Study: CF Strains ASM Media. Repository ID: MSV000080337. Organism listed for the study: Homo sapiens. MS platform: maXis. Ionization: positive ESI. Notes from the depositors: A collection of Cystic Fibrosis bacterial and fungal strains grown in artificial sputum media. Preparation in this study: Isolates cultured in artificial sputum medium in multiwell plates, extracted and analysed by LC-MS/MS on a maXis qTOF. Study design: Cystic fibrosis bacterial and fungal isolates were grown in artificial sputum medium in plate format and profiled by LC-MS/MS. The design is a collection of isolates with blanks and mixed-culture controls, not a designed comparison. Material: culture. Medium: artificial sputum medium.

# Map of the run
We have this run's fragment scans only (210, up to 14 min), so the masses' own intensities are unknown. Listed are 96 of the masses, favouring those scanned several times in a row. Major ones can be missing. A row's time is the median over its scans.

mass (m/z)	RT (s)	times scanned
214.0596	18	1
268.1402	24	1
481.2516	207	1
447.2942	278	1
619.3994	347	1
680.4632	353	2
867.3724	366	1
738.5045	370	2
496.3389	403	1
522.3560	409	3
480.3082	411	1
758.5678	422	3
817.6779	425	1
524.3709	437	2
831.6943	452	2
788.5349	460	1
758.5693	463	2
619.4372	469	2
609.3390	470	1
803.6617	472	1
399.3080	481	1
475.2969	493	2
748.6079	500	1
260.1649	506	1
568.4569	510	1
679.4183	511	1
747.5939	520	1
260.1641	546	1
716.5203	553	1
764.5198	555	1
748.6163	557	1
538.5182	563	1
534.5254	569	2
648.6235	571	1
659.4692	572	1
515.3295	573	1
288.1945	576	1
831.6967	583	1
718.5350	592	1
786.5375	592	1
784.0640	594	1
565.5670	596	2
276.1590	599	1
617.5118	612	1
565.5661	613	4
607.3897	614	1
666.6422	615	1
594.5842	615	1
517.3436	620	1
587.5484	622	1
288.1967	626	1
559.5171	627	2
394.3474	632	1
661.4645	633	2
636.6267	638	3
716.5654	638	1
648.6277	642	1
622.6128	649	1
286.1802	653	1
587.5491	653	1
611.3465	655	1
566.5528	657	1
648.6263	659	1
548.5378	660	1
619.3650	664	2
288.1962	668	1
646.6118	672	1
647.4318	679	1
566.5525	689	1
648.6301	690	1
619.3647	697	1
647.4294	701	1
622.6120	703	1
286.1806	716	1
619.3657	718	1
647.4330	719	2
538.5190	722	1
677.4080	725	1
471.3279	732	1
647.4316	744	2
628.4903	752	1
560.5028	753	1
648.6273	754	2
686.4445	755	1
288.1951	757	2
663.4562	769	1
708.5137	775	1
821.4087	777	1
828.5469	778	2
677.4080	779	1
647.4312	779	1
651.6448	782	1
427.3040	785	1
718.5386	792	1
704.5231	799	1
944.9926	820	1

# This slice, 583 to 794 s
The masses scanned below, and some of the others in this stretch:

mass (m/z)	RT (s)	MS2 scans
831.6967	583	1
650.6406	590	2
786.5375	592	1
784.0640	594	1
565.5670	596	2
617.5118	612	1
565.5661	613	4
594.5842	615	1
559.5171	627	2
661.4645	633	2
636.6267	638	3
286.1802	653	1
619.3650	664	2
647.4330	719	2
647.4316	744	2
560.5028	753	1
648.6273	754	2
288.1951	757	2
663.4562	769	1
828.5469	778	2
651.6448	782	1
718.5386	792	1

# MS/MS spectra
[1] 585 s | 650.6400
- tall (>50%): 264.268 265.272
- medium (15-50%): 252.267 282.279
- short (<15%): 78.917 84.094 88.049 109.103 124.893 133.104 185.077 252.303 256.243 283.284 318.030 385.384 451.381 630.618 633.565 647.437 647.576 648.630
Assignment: A weak lead: Cer 42:1;O2, C42H83NO3, [M+H]+.
Assigned peaks:
- 282.279 = C18H36NO+
- 264.268 = C18H34N+
- 252.267 = C17H34N+

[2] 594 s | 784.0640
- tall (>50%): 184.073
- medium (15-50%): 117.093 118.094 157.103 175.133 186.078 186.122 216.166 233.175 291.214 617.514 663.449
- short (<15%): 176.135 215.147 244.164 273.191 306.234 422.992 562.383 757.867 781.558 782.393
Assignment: No confident formula. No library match.

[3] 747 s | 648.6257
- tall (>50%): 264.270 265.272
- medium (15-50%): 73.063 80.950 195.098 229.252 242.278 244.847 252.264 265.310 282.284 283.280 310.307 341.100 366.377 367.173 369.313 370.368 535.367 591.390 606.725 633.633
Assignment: Best ion formula, uncertain: C42H82NO3+. Much of the strong signal is not assigned to this ion.

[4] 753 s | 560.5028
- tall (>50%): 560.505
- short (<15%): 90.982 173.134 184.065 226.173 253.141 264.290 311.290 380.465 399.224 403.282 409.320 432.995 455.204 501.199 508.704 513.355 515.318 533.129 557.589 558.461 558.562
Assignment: Ion formula C34H67NNaO3+; adduct and structure open. This ion alone may not settle the call.

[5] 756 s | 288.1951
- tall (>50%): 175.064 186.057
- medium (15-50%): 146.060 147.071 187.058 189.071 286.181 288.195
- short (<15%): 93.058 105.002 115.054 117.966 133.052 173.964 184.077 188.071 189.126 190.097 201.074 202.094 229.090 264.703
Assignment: Best ion formula, uncertain: C18H26NO2+.

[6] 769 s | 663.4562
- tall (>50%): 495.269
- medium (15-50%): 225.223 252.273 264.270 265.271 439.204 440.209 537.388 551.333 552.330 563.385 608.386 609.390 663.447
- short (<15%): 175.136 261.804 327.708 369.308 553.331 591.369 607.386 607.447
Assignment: Likely formula C42H63O4P ([M+H]+, ion C42H64O4P+). Much of the strong signal is not assigned to this ion.

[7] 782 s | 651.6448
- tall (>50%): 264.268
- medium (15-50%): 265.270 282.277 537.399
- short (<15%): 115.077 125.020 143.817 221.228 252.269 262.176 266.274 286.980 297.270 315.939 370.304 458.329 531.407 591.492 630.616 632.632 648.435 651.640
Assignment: A weak lead: Cer 42:1;O2, C42H83NO3, [M+H]+. What was isolated is the M+1 isotope of that ion.

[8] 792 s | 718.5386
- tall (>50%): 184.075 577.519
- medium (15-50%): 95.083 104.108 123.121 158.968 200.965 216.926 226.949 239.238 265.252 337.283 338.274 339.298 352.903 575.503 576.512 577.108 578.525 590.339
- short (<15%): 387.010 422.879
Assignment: Ion formula C39H77NO8P+; adduct and structure open.

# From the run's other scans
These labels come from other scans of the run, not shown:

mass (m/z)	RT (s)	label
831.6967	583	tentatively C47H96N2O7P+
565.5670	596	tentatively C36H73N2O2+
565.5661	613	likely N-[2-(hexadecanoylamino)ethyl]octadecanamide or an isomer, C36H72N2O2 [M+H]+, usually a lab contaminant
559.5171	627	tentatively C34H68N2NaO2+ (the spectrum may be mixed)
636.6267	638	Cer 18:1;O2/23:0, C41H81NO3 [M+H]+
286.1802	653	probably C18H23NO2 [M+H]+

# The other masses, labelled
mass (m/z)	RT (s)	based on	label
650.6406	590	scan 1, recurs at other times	tentatively Cer 42:1;O2, C42H83NO3 [M+H]+ (perhaps background, or a peak's tail)
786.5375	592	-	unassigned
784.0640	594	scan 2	unassigned
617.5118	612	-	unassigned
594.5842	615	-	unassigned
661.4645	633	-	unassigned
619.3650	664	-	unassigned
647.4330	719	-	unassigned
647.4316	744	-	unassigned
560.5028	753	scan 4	probably C34H67NNaO3+
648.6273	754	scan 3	tentatively C42H82NO3+ (the spectrum may be mixed)
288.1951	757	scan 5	tentatively C18H26NO2+
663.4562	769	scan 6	probably C42H63O4P [M+H]+ (the spectrum may be mixed)
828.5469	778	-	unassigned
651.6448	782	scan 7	perhaps an isotope peak of C42H84NO3+
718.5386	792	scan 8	probably C39H77NO8P+